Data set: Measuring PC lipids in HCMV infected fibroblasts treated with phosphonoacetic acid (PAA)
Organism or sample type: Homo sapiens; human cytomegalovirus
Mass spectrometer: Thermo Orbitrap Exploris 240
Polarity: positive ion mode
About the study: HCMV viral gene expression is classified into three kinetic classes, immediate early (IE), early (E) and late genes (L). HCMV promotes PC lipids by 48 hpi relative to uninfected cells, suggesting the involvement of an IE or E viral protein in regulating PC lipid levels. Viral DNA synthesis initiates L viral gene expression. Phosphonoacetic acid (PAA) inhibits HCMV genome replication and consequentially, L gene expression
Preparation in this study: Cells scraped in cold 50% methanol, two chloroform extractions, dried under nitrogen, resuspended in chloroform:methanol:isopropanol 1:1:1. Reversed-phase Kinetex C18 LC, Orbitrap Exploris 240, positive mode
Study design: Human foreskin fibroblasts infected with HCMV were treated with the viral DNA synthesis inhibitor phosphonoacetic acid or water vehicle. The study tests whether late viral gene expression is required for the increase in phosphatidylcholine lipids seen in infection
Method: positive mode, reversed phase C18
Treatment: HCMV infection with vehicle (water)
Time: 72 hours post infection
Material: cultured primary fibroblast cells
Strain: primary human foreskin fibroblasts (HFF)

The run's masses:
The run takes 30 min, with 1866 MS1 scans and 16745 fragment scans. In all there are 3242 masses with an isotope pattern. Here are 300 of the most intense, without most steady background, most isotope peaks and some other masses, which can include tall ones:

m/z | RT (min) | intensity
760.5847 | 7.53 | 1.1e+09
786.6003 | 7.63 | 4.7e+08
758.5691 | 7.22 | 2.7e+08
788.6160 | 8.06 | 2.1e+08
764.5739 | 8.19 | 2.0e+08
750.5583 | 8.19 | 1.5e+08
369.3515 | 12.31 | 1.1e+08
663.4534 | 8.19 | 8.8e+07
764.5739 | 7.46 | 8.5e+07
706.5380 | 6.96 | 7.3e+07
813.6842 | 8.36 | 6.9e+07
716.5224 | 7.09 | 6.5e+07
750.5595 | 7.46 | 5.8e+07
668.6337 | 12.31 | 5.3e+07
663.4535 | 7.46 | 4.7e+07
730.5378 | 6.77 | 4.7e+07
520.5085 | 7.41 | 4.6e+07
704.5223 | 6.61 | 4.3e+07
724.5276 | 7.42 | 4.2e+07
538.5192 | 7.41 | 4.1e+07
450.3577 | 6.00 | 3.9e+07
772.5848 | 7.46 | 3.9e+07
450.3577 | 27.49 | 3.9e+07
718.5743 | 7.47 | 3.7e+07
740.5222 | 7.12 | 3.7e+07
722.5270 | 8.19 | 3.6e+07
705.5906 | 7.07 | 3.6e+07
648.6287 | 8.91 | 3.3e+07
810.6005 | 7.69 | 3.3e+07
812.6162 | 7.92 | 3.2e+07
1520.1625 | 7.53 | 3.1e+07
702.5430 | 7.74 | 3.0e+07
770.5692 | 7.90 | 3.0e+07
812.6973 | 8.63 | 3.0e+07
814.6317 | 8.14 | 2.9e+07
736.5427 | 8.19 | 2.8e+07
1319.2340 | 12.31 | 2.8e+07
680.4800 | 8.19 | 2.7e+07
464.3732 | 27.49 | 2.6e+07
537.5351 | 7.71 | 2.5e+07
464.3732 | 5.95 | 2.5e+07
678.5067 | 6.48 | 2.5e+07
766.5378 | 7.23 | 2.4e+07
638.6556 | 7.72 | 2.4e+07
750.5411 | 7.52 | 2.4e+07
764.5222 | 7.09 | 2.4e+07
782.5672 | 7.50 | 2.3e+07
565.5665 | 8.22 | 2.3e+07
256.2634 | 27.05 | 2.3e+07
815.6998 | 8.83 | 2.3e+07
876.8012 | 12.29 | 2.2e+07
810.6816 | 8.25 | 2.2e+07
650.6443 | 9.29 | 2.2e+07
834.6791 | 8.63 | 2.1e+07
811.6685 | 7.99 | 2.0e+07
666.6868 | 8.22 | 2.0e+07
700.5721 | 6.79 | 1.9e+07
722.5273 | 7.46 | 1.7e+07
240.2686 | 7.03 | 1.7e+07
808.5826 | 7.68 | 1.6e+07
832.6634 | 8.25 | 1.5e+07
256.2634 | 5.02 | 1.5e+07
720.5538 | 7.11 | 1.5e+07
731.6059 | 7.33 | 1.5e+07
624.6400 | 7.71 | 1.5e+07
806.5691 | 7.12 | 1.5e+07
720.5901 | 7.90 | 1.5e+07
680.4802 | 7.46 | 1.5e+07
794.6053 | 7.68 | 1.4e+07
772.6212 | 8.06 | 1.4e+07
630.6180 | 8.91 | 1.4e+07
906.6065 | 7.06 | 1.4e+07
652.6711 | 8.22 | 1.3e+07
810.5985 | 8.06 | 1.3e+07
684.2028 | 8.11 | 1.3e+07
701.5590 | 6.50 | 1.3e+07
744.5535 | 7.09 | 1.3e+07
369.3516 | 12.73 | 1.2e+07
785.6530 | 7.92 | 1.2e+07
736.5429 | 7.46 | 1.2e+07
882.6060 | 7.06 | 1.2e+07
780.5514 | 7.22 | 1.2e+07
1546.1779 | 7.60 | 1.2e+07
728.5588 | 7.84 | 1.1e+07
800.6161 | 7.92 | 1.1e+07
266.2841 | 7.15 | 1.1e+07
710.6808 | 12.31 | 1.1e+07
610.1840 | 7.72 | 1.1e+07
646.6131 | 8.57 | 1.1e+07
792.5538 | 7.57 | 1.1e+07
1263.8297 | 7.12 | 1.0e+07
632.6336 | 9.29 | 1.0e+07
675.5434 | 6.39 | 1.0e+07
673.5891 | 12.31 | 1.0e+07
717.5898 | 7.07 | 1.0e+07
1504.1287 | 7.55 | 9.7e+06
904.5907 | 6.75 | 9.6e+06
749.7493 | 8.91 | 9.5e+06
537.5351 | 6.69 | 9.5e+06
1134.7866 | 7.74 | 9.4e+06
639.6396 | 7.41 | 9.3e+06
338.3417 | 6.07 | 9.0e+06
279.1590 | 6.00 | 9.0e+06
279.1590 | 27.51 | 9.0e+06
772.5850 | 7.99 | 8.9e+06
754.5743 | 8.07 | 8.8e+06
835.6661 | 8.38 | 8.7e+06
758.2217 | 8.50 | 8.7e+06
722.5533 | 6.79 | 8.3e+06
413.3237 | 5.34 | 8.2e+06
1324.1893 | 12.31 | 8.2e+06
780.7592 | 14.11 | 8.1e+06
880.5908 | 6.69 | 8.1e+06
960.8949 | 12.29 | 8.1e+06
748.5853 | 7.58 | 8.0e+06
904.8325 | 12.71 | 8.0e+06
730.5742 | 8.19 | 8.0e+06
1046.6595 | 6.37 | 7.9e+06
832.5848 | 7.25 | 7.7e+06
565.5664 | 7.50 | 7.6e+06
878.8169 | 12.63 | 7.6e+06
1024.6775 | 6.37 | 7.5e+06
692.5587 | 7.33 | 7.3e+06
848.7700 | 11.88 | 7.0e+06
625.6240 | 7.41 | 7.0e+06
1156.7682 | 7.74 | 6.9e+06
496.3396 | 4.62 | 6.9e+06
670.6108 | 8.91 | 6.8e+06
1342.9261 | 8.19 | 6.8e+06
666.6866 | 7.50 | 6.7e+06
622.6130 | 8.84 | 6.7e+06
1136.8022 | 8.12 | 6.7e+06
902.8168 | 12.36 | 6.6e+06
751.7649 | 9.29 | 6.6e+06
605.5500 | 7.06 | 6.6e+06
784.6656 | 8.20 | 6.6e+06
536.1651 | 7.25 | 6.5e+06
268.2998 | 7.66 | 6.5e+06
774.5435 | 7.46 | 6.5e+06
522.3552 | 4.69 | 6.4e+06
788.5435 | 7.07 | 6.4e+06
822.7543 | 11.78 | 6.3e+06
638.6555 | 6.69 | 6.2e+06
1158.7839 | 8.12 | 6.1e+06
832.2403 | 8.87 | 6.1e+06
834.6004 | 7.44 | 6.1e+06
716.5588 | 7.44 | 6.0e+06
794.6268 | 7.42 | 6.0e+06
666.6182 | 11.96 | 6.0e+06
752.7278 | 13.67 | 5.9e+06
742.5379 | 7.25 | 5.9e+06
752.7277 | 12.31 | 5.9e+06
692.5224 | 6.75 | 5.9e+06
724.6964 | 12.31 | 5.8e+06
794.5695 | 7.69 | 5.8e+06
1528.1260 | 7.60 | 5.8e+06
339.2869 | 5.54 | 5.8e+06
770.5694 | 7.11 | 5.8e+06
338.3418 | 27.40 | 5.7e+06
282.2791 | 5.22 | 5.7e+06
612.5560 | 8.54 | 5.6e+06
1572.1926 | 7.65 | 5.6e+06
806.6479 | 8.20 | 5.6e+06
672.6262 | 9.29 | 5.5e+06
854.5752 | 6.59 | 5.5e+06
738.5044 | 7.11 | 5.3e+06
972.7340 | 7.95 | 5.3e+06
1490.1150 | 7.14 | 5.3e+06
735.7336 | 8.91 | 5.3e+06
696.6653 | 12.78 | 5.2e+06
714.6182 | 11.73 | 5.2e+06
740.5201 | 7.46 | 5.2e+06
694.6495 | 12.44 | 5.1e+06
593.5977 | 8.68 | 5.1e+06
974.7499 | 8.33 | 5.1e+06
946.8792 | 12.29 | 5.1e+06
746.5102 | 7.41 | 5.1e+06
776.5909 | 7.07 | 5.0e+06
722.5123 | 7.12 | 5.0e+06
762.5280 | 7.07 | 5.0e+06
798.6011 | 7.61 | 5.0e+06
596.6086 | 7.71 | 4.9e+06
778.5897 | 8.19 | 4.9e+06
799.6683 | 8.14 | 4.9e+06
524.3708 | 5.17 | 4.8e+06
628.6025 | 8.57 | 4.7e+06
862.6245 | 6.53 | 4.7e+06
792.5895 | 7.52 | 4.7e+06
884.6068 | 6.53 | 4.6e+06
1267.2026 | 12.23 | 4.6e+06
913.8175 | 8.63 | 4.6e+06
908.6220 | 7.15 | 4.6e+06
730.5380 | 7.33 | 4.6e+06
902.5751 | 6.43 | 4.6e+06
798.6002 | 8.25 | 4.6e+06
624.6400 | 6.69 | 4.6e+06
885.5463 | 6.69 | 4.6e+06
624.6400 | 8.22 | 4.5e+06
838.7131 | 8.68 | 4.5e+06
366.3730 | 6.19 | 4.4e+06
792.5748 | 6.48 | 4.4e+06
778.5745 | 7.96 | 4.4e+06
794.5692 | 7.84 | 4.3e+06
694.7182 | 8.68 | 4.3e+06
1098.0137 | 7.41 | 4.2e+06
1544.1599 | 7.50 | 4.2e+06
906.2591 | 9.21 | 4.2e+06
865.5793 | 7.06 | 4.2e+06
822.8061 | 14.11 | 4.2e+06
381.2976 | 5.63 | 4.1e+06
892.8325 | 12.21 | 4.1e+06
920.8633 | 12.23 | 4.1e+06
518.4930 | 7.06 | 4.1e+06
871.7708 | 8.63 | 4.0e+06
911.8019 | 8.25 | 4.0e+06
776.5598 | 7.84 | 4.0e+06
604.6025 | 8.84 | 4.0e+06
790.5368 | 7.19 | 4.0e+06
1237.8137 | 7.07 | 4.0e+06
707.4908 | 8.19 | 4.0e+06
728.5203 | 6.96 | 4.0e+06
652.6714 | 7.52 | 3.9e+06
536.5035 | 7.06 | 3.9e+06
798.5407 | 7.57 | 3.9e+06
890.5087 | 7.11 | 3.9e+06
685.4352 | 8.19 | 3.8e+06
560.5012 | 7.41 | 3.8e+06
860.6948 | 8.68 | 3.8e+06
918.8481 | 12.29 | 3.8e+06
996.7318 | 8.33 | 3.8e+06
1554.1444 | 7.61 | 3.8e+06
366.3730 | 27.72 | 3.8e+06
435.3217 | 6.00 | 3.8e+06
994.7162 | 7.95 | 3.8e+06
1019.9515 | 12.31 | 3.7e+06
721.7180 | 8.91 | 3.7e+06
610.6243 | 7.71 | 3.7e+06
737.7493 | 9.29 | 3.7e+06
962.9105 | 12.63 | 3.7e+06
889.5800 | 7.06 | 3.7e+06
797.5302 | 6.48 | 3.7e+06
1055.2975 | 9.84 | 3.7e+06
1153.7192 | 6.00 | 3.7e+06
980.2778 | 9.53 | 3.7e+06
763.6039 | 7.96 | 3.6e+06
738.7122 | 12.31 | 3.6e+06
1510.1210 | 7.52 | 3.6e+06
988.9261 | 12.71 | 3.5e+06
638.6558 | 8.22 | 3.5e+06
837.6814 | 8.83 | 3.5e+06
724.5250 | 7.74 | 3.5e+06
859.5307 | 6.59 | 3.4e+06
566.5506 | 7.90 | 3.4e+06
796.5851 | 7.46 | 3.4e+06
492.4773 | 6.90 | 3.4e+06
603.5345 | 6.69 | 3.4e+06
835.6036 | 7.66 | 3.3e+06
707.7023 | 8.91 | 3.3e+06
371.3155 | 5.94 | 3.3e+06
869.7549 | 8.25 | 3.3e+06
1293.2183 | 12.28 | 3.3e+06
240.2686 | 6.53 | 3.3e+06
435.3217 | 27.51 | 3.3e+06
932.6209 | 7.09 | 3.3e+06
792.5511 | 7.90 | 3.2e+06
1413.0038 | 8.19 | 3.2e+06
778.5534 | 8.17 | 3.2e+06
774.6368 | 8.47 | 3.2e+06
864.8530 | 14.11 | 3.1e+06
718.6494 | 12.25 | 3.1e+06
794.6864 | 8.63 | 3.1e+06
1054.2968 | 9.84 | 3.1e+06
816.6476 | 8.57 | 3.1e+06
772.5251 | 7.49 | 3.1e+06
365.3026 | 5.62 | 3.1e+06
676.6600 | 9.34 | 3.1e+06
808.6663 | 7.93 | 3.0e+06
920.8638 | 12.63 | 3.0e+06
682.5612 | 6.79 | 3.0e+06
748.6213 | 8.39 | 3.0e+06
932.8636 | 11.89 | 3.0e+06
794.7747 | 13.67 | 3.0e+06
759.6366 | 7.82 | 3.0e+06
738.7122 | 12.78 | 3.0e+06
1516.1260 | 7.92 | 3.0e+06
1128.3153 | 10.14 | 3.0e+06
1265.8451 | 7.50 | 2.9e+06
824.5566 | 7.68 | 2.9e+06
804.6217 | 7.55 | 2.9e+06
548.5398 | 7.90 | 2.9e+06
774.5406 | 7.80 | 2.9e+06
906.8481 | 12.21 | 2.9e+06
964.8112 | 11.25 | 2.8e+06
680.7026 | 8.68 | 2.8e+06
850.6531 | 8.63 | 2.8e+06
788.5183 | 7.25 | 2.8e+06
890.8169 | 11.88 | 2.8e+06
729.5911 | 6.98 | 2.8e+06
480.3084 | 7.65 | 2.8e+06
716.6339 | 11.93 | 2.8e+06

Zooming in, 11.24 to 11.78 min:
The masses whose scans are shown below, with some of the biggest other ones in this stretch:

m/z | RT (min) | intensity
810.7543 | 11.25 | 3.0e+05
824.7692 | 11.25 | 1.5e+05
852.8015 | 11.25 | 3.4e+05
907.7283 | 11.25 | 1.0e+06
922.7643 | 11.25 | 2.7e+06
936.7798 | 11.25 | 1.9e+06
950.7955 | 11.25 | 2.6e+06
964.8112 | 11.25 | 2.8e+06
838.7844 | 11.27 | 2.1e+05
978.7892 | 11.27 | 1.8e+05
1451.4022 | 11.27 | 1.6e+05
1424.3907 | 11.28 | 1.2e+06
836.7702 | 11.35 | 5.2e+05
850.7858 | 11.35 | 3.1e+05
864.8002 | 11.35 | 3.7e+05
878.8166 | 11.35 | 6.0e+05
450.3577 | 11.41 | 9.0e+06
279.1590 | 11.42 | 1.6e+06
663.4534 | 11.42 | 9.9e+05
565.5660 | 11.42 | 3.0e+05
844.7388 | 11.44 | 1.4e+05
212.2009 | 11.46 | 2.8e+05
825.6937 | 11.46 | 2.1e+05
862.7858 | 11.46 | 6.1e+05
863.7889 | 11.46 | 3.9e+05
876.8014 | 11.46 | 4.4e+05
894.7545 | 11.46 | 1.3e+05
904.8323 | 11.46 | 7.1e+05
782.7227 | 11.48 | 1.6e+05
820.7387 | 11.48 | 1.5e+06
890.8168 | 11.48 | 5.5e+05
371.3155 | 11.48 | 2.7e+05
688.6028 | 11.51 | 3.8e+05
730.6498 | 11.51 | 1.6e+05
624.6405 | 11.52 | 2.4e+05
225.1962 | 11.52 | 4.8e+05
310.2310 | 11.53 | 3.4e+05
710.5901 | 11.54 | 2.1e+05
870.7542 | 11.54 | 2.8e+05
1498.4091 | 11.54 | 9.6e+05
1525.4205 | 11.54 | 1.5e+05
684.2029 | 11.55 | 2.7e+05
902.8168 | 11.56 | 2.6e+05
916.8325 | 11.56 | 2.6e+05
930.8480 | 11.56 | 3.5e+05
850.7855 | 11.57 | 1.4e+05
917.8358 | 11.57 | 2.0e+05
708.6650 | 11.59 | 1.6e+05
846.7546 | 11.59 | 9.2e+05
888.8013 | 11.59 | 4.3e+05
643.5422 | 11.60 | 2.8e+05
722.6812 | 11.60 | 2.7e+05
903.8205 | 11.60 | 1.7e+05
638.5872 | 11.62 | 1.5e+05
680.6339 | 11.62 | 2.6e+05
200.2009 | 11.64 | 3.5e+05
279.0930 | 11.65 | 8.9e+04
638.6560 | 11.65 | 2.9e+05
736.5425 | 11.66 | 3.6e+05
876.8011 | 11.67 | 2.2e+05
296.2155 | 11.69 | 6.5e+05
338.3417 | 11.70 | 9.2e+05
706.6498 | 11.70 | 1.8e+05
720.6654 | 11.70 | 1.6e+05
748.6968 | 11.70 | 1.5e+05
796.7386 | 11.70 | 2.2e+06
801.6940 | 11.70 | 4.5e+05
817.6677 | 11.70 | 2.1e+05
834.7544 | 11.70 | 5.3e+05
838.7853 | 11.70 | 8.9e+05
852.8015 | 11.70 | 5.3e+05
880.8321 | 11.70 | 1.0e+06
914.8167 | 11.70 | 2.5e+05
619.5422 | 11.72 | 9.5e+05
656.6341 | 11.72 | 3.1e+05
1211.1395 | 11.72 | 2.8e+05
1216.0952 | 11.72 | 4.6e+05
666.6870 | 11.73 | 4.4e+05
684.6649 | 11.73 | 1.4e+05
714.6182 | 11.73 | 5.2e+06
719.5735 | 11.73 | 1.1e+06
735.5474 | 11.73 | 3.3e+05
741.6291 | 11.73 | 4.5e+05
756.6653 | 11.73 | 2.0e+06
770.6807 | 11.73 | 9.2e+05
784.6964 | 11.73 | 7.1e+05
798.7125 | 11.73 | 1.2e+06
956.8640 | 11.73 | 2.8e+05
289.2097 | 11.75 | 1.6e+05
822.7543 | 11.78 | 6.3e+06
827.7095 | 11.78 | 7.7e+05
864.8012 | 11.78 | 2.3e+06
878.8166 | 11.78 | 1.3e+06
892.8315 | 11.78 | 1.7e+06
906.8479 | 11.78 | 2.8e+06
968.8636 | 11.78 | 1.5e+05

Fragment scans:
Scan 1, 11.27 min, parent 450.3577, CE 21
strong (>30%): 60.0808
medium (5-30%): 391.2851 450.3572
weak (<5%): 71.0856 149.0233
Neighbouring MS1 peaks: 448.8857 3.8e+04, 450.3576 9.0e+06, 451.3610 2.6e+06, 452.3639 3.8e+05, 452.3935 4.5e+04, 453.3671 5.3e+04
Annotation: Composition C27H48NO4+; not identified further.
Peaks:
  60.0808 = C3H10N+
  391.2851 = C24H39O4+
  450.3572 = precursor

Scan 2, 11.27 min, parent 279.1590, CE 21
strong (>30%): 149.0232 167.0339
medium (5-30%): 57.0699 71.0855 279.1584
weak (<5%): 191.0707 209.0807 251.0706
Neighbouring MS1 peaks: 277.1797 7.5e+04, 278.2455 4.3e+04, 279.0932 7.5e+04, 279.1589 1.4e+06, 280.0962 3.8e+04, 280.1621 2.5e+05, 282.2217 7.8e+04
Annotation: [M+H]+ of C16H22O4; best candidate, uncertain: MEHP, CCCCC(CC)COC(=O)c1ccccc1C(=O)O. Class: Benzene and substituted derivatives.
Ranked candidates for C16H22O4 [M+H]+:
  67% MEHP, CCCCC(CC)COC(=O)c1ccccc1C(=O)O
  4% Octyl hydrogen phthalate, CCCCCCCCOC(=O)c1ccccc1C(=O)O
  29% something else
Peaks:
  57.0699 = C4H9+
  71.0855 = C5H11+
  149.0232 = C8H5O3+
  167.0339 = C8H7O4+
  279.1584 = precursor

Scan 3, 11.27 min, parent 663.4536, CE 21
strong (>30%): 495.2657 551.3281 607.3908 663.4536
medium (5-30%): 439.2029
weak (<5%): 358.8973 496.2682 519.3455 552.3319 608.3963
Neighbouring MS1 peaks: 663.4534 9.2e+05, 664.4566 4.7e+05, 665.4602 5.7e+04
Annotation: [M+H]+ of C42H63O4P, probably Tris(2,4-di-tert-butylphenyl)phosphate, CC(C)(C)c1ccc(OP(=O)(Oc2ccc(C(C)(C)C)cc2C(C)(C)C)Oc2ccc(C(C)(C)C)cc2C(C)(C)C)c(C(C)(C)C)c1. Class: Organic phosphoric acids and derivatives.
Ranked candidates for C42H63O4P [M+H]+:
  81% Tris(2,4-di-tert-butylphenyl)phosphate, CC(C)(C)c1ccc(OP(=O)(Oc2ccc(C(C)(C)C)cc2C(C)(C)C)Oc2ccc(C(C)(C)C)cc2C(C)(C)C)c(C(C)(C)C)c1
  19% something else
Peaks:
  439.2029 = C26H32O4P+
  495.2657 = C30H40O4P+
  551.3281 = C34H48O4P+
  607.3908 = C38H56O4P+
  663.4536 = precursor

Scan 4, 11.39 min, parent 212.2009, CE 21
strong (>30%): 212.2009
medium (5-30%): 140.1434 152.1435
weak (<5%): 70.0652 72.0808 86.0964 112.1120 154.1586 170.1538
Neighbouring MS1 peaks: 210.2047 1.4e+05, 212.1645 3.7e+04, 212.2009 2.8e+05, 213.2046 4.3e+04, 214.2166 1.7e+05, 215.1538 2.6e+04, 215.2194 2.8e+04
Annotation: Composition C13H26NO+; not identified further.
Peaks:
  70.0652 = C4H8N+
  72.0808 = C4H10N+
  86.0964 = C5H12N+
  112.1120 = C7H14N+
  140.1434 = C9H18N+
  152.1435 = C10H18N+
  154.1586 = C10H20N+
  170.1538 = C10H20NO+
  212.2009 = precursor

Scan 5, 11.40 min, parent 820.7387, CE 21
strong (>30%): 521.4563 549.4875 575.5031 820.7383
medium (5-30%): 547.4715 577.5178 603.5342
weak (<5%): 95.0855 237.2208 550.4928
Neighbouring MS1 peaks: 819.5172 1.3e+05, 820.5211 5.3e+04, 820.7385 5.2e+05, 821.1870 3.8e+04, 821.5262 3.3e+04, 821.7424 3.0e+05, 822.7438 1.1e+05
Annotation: Level 3: TG 48:2 | C51H94O6 | [M+NH4]+. Only the total of carbons and double bonds is known.
Peaks:
  95.0855 = C7H11+
  237.2208 = C16H29O+
  521.4563 = C33H61O4+
  547.4715 = C35H63O4+
  549.4875 = C35H65O4+
  575.5031 = C37H67O4+
  577.5178 = C37H69O4+
  603.5342 = C39H71O4+
  820.7383 = precursor

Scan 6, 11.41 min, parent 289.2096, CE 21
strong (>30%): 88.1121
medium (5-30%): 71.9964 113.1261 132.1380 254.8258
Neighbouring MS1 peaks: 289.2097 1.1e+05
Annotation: Not annotated.

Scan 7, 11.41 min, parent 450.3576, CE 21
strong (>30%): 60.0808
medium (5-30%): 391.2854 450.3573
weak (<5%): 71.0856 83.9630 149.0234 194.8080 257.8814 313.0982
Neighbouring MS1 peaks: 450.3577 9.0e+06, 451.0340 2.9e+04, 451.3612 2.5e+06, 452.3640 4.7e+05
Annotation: Composition C27H48NO4+; not identified further.
Peaks:
  60.0808 = C3H10N+
  450.3573 = precursor

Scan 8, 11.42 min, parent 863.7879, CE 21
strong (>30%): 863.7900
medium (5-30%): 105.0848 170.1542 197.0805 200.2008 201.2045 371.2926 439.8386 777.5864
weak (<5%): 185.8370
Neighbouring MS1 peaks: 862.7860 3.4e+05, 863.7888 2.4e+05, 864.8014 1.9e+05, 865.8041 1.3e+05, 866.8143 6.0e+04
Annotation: Tentative composition C54H104NO6+. What was isolated is the M+1 isotope of that ion.

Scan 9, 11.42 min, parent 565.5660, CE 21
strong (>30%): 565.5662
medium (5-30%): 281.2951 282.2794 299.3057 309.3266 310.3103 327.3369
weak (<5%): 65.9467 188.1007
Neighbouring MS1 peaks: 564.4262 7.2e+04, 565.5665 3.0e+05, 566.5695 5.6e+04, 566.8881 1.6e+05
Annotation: Composition C36H73N2O2+; not identified further. Class: Fatty Acyls.
Peaks:
  281.2951 = C18H37N2+
  282.2794 = C18H36NO+
  299.3057 = C18H39N2O+
  309.3266 = C20H41N2+
  310.3103 = C20H40NO+
  327.3369 = C20H43N2O+
  565.5662 = precursor

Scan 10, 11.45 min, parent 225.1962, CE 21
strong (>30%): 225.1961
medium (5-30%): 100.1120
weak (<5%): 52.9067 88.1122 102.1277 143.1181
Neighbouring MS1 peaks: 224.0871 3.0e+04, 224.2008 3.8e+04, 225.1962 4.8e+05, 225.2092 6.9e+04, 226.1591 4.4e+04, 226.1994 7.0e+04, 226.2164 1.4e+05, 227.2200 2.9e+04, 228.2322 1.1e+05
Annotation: C13H24N2O, seen as [M+H]+; assigned to Dicyclohexylurea, O=C(NC1CCCCC1)NC1CCCCC1. Class: Organic carbonic acids and derivatives.
Ranked candidates for C13H24N2O [M+H]+:
  92% Dicyclohexylurea, O=C(NC1CCCCC1)NC1CCCCC1
  8% something else
Peaks:
  88.1122 = C5H14N+
  100.1120 = C6H14N+ (piece *NC1CCCCC1)
  102.1277 = C6H16N+
  143.1181 = C7H15N2O+ (piece *NC(=O)NC1CCCCC1)
  225.1961 = precursor

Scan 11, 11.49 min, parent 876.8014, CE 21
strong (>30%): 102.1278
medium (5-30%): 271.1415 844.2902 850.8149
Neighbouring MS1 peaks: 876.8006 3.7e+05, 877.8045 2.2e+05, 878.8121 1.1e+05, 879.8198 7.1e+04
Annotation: Composition C55H106NO6+; not identified further.
Peaks:
  271.1415 = C13H21NO5+•

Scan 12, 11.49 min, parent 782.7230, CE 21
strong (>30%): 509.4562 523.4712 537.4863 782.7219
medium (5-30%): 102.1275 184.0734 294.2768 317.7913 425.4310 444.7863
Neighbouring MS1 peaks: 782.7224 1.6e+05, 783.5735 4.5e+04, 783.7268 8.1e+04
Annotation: Composition C48H96NO6+; not identified further. Class: Glycerolipids.
Peaks:
  509.4562 = C32H61O4+
  523.4712 = C33H63O4+
  537.4863 = C34H65O4+
  782.7219 = precursor

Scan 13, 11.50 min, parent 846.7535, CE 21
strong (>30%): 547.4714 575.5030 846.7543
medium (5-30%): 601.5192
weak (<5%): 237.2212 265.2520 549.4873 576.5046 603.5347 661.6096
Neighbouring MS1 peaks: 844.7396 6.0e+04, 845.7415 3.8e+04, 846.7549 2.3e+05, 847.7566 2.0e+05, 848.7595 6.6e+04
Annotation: Lipid: TG 50:3 (C53H96O6, [M+NH4]+). Only the total of carbons and double bonds is known.
Peaks:
  237.2212 = C16H29O+
  547.4714 = C35H63O4+
  549.4873 = C35H65O4+
  575.5030 = C37H67O4+
  601.5192 = C39H69O4+
  603.5347 = C39H71O4+
  846.7543 = precursor

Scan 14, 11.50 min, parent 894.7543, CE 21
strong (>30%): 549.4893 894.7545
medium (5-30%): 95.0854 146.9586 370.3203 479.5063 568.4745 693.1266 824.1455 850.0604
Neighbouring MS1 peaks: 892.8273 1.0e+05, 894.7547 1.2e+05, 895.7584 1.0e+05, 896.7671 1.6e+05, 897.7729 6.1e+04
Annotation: Tentative composition C57H100NO6+. Class: Glycerolipids.
Peaks:
  95.0854 = C7H11+
  549.4893 = C38H63NO+•
  894.7545 = precursor

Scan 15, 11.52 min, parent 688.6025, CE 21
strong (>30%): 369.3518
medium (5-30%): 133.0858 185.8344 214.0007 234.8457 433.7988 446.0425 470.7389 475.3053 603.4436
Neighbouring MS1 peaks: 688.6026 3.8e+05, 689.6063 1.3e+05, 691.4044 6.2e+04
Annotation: [M+NH4]+ of CE 20:5, C47H74O2 (rule-based lipid annotation).
Peaks:
  369.3518 = C27H45+

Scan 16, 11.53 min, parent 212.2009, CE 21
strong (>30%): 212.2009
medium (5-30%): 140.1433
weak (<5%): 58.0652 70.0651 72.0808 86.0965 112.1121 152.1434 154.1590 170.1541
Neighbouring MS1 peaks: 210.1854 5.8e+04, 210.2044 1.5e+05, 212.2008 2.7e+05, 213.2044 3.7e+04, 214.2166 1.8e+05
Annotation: Composition C13H26NO+; not identified further.
Peaks:
  58.0652 = C3H8N+
  70.0651 = C4H8N+
  72.0808 = C4H10N+
  86.0965 = C5H12N+
  112.1121 = C7H14N+
  140.1433 = C9H18N+
  152.1434 = C10H18N+
  154.1590 = C10H20N+
  170.1541 = C10H20NO+
  212.2009 = precursor

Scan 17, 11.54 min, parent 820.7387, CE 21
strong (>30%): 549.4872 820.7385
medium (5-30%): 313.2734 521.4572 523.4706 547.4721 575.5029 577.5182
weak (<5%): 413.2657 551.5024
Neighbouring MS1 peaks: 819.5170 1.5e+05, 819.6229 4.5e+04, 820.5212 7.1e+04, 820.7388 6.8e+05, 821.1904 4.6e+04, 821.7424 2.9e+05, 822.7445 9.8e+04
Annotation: [M+NH4]+ of TG 48:2, C51H94O6 (rule-based lipid annotation). Only the total of carbons and double bonds is known.
Peaks:
  313.2734 = C19H37O3+
  521.4572 = C33H61O4+
  523.4706 = C33H63O4+
  547.4721 = C35H63O4+
  549.4872 = C35H65O4+
  551.5024 = C35H67O4+
  575.5029 = C37H67O4+
  577.5182 = C37H69O4+
  820.7385 = precursor

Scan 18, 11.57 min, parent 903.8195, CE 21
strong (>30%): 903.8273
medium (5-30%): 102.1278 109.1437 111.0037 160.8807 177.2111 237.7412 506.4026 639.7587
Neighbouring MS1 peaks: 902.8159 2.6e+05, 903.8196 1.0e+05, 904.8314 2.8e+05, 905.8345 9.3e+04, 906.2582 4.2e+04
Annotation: Tentative composition C57H108NO6+. What was isolated is the M+1 isotope of that ion.

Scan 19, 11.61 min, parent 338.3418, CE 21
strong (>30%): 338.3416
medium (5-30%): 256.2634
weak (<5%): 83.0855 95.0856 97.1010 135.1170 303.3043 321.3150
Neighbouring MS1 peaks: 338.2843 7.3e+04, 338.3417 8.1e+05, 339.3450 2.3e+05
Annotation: Likely formula C22H43NO ([M+H]+, ion C22H44NO+).
Ranked candidates for C22H43NO [M+H]+:
  11% N-cyclohexylhexadecanamide, CCCCCCCCCCCCCCCC(=O)NC1CCCCC1
  89% something else
Peaks:
  83.0855 = C6H11+
  95.0856 = C7H11+
  97.1010 = C7H13+
  135.1170 = C10H15+
  256.2634 = C16H34NO+
  303.3043 = C22H39+
  321.3150 = C22H41O+
  338.3416 = precursor

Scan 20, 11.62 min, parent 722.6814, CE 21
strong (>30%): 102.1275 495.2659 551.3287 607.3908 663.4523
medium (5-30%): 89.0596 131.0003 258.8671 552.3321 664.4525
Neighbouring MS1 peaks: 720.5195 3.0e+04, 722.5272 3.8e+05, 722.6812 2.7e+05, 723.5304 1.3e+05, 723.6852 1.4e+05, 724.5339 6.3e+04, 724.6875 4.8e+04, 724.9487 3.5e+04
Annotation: No annotation. The spectrum may be mixed.

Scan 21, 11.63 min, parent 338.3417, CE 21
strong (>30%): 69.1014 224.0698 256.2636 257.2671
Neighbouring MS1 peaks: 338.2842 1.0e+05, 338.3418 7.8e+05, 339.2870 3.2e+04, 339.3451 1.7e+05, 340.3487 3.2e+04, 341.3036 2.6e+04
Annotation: Composition C22H44NO+; not identified further. A better scan would help confirm this. Much of the strong signal is not assigned to this ion.

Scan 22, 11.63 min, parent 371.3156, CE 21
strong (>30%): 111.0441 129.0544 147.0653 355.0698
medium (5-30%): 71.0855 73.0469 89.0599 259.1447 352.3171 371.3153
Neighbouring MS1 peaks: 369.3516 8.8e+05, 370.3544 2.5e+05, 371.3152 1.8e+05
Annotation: [M+H]+ of C22H42O4, probably Di(2-ethylhexyl) adipate, CCCCC(CC)COC(=O)CCCCC(=O)OCC(CC)CCCC. Class: Fatty Acyls.
Ranked candidates for C22H42O4 [M+H]+:
  86% Di(2-ethylhexyl) adipate, CCCCC(CC)COC(=O)CCCCC(=O)OCC(CC)CCCC
  3% Dioctyl adipate, CCCCCCCCOC(=O)CCCCC(=O)OCCCCCCCC
  11% something else
Peaks:
  71.0855 = C5H11+
  111.0441 = C6H7O2+
  129.0544 = C6H9O3+
  147.0653 = C6H11O4+
  371.3153 = precursor

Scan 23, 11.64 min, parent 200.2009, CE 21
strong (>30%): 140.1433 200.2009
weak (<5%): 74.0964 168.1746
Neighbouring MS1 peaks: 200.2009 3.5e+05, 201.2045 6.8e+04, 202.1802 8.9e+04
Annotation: Likely formula C12H25NO ([M+H]+, ion C12H26NO+).
Peaks:
  140.1433 = C9H18N+
  200.2009 = precursor

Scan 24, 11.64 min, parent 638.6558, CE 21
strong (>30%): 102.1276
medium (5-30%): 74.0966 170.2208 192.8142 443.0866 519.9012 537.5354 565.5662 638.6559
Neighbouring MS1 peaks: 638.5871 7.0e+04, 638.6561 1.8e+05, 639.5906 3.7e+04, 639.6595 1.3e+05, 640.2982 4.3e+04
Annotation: Candidate ion formulas, none certain: C40H84N3O2+ 0.40.

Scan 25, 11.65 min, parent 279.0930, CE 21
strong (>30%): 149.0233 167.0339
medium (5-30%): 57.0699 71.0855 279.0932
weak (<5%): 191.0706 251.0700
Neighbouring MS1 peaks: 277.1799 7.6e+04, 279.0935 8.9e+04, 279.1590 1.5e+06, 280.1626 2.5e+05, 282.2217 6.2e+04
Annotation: Not annotated. The spectrum may be mixed.

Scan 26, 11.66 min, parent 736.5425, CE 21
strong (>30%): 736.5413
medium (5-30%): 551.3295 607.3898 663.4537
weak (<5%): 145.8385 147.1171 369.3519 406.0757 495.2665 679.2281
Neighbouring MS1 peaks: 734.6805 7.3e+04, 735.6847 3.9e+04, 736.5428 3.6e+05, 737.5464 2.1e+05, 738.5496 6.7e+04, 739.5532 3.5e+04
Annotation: Candidate ion formulas, none certain: C46H75NO4P+ 0.29.

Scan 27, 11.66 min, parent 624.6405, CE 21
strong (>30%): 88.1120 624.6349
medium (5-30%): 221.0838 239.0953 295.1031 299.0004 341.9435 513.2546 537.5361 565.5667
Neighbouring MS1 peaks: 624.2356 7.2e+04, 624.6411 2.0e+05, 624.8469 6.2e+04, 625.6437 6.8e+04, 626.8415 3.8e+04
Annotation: Candidate ion formulas, none certain: C39H82N3O2+ 0.17. Neutral losses: C3H9N to 565.5667.

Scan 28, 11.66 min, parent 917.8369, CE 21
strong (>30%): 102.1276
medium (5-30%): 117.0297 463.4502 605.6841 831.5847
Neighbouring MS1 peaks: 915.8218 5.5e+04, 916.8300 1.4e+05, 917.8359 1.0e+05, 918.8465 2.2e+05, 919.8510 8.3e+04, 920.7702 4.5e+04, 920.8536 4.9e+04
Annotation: Tentative composition C58H110NO6+. What was isolated is the M+1 isotope of that ion.

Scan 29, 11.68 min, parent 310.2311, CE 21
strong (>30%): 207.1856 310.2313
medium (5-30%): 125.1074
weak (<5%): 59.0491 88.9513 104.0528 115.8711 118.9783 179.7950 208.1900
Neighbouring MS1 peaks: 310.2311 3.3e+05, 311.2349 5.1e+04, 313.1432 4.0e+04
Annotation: Tentative composition C17H32N3S+.
Ranked candidates for C17H31N3S [M+H]+:
  46% N,N'-dicyclohexylthiomorpholine-4-carboximidamide, C1CCC(N=C(NC2CCCCC2)N2CCSCC2)CC1
  54% something else
Peaks:
  104.0528 = C4H10NS+
  125.1074 = C7H13N2+
  207.1856 = C13H23N2+
  310.2313 = precursor

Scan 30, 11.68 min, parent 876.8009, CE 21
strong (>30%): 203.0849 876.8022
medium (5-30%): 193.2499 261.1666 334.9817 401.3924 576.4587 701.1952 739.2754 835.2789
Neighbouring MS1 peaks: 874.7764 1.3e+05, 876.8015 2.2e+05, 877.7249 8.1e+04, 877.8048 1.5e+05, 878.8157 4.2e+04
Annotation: Composition C55H106NO6+; not identified further. A better scan would help confirm this.

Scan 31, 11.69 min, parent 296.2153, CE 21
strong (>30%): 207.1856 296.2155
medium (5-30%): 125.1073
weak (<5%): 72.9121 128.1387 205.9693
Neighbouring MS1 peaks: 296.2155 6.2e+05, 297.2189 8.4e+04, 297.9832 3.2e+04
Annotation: Candidate ion formulas, none certain: C16H30N3S+ 0.74. Under C16H30N3S+: fragment formulas: 207.1856 C13H23N2+, 125.1073 C7H13N2+.

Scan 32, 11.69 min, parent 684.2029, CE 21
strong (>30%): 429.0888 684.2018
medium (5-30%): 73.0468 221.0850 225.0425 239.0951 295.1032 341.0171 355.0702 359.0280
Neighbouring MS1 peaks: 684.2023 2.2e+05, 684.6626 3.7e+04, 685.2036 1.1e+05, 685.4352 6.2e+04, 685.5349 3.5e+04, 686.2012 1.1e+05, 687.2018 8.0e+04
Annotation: Likely siloxane background ion.

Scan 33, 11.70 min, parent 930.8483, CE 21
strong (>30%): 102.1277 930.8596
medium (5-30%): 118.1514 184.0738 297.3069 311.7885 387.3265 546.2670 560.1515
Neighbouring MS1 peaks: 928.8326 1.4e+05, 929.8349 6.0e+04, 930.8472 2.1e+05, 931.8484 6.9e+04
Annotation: Tentative composition C59H112NO6+.
Peaks:
  387.3265 = C26H43O2+

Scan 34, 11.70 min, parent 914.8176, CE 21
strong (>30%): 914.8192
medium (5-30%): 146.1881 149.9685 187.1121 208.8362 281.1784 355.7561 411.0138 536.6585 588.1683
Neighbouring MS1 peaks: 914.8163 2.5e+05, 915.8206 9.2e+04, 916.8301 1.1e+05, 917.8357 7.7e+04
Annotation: Tentative composition C56H109NNaO6+. This ion alone may not settle the call.

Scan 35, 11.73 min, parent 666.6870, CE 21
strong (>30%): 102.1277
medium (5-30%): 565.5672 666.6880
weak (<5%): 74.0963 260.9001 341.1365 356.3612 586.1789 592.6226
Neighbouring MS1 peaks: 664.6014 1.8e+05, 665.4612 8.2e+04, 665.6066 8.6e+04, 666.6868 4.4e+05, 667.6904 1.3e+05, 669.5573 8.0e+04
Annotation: Candidate ion formulas, none certain: C42H88N3O2+ 0.35.

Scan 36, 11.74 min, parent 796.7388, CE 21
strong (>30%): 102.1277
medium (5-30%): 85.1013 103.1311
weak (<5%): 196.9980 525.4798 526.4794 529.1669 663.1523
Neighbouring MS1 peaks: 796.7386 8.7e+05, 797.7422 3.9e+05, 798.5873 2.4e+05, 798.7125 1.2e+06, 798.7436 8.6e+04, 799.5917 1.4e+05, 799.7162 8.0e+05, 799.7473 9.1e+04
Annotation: Tentative composition C49H98NO6+.
Peaks:
  85.1013 = C6H13+

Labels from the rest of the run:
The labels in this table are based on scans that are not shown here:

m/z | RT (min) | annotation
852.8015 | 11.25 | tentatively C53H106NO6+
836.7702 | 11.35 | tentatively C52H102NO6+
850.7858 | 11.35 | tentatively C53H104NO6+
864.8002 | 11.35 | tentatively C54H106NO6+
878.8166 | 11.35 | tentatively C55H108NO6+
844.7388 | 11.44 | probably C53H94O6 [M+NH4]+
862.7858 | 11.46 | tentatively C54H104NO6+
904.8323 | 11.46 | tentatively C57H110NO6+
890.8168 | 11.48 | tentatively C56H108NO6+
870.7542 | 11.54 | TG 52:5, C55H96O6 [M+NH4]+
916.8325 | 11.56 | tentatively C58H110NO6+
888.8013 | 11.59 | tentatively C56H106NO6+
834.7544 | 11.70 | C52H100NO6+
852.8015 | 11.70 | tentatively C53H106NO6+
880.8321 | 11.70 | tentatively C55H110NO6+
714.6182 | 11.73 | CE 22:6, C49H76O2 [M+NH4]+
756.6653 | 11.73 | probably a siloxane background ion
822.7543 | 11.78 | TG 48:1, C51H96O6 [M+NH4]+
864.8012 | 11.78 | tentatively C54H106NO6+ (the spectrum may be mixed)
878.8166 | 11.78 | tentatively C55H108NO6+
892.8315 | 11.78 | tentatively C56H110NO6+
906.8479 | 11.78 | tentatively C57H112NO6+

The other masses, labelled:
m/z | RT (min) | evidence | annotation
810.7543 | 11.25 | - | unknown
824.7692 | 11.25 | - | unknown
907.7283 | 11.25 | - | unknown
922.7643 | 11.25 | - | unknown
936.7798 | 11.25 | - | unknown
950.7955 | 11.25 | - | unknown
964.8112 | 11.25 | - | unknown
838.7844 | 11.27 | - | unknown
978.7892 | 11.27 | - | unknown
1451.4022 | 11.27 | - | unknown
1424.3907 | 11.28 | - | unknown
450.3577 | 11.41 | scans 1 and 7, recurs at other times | C27H48NO4+ (perhaps background, or a peak's tail)
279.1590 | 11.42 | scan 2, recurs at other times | tentatively MEHP, C16H22O4 [M+H]+, usually a lab contaminant (perhaps background, or a peak's tail)
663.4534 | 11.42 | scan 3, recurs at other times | likely Tris(2,4-di-tert-butylphenyl)phosphate, C42H63O4P [M+H]+, usually a lab contaminant (perhaps background, or a peak's tail)
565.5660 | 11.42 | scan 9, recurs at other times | C36H73N2O2+ (perhaps background, or a peak's tail)
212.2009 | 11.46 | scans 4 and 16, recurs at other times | C13H26NO+ (perhaps background, or a peak's tail)
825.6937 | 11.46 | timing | probably [M+Na]+ of the molecule that gives 820.7387 (TG 48:2)
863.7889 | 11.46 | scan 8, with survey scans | probably an isotope peak of 862.7858
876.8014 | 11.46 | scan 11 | C55H106NO6+
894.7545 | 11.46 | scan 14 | tentatively C57H100NO6+
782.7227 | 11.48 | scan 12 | C48H96NO6+
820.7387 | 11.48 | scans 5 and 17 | TG 48:2, C51H94O6 [M+NH4]+
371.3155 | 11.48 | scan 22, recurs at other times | likely Di(2-ethylhexyl) adipate, C22H42O4 [M+H]+, usually a lab contaminant (perhaps background, or a peak's tail)
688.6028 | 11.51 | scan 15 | CE 20:5, C47H74O2 [M+NH4]+
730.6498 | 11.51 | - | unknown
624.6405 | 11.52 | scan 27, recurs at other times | unknown (perhaps background, or a peak's tail)
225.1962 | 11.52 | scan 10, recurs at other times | Dicyclohexylurea, C13H24N2O [M+H]+, usually a lab contaminant (perhaps background, or a peak's tail)
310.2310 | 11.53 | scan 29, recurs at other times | tentatively C17H32N3S+ (perhaps background, or a peak's tail)
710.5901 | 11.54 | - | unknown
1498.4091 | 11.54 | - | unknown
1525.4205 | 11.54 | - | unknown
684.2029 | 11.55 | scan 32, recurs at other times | probably a siloxane background ion (perhaps background, or a peak's tail)
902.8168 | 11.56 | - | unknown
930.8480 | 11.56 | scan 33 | tentatively C59H112NO6+
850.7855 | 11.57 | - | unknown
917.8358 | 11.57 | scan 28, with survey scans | probably an isotope peak of 916.8325
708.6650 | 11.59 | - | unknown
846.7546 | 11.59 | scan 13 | TG 50:3, C53H96O6 [M+NH4]+
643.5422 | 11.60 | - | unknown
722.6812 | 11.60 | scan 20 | unknown
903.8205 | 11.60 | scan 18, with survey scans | probably an isotope peak of 902.8168
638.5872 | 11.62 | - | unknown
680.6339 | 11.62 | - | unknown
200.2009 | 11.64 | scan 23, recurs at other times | probably C12H25NO [M+H]+ (perhaps background, or a peak's tail)
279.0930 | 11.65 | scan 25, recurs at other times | unknown (perhaps background, or a peak's tail)
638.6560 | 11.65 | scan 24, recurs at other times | unknown (perhaps background, or a peak's tail)
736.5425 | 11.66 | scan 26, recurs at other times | unknown (perhaps background, or a peak's tail)
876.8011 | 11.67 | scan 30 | probably C55H106NO6+
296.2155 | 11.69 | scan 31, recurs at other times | unknown (perhaps background, or a peak's tail)
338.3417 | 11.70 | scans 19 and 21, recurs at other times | probably C22H43NO [M+H]+ (perhaps background, or a peak's tail)
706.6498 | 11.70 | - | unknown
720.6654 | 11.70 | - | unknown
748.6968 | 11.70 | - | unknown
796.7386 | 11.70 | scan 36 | tentatively C49H98NO6+, which with 801.6940 and 817.6677 fits [M+NH4]+ of C49H94O6
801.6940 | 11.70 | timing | probably [M+Na]+ of the molecule that gives 796.7386 (tentatively C49H94O6)
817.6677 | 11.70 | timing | probably [M+K]+ of the molecule that gives 796.7386 (tentatively C49H94O6)
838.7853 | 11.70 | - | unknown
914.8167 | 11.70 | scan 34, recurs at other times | tentatively C56H109NNaO6+ (perhaps background, or a peak's tail)
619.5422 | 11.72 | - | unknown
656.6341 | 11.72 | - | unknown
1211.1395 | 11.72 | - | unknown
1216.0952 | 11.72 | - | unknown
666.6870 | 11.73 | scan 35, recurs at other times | unknown (perhaps background, or a peak's tail)
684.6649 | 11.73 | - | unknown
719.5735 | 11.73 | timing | probably [M+Na]+ of the molecule that gives 714.6182 (CE 22:6)
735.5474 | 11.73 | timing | probably [M+K]+ of the molecule that gives 714.6182 (CE 22:6)
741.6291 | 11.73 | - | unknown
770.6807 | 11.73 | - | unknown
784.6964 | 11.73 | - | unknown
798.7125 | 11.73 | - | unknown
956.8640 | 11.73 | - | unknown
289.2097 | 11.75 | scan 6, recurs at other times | unknown (perhaps background, or a peak's tail)
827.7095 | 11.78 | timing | probably [M+Na]+ of the molecule that gives 822.7543 (TG 48:1)
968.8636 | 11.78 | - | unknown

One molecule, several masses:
- At 11.48 min, 2 masses probably come from one molecule, TG 48:2 (C51H94O6): 820.7387 [M+NH4]+ and 825.6937 [M+Na]+.
- At 11.70 min, 3 masses probably come from one molecule, C49H94O6: 796.7386 [M+NH4]+, 801.6940 [M+Na]+ and 817.6677 [M+K]+.
- At 11.73 min, 3 masses probably come from one molecule, CE 22:6 (C49H76O2): 714.6182 [M+NH4]+, 719.5735 [M+Na]+ and 735.5474 [M+K]+.
- At 11.78 min, 2 masses probably come from one molecule, TG 48:1 (C51H96O6): 822.7543 [M+NH4]+ and 827.7095 [M+Na]+.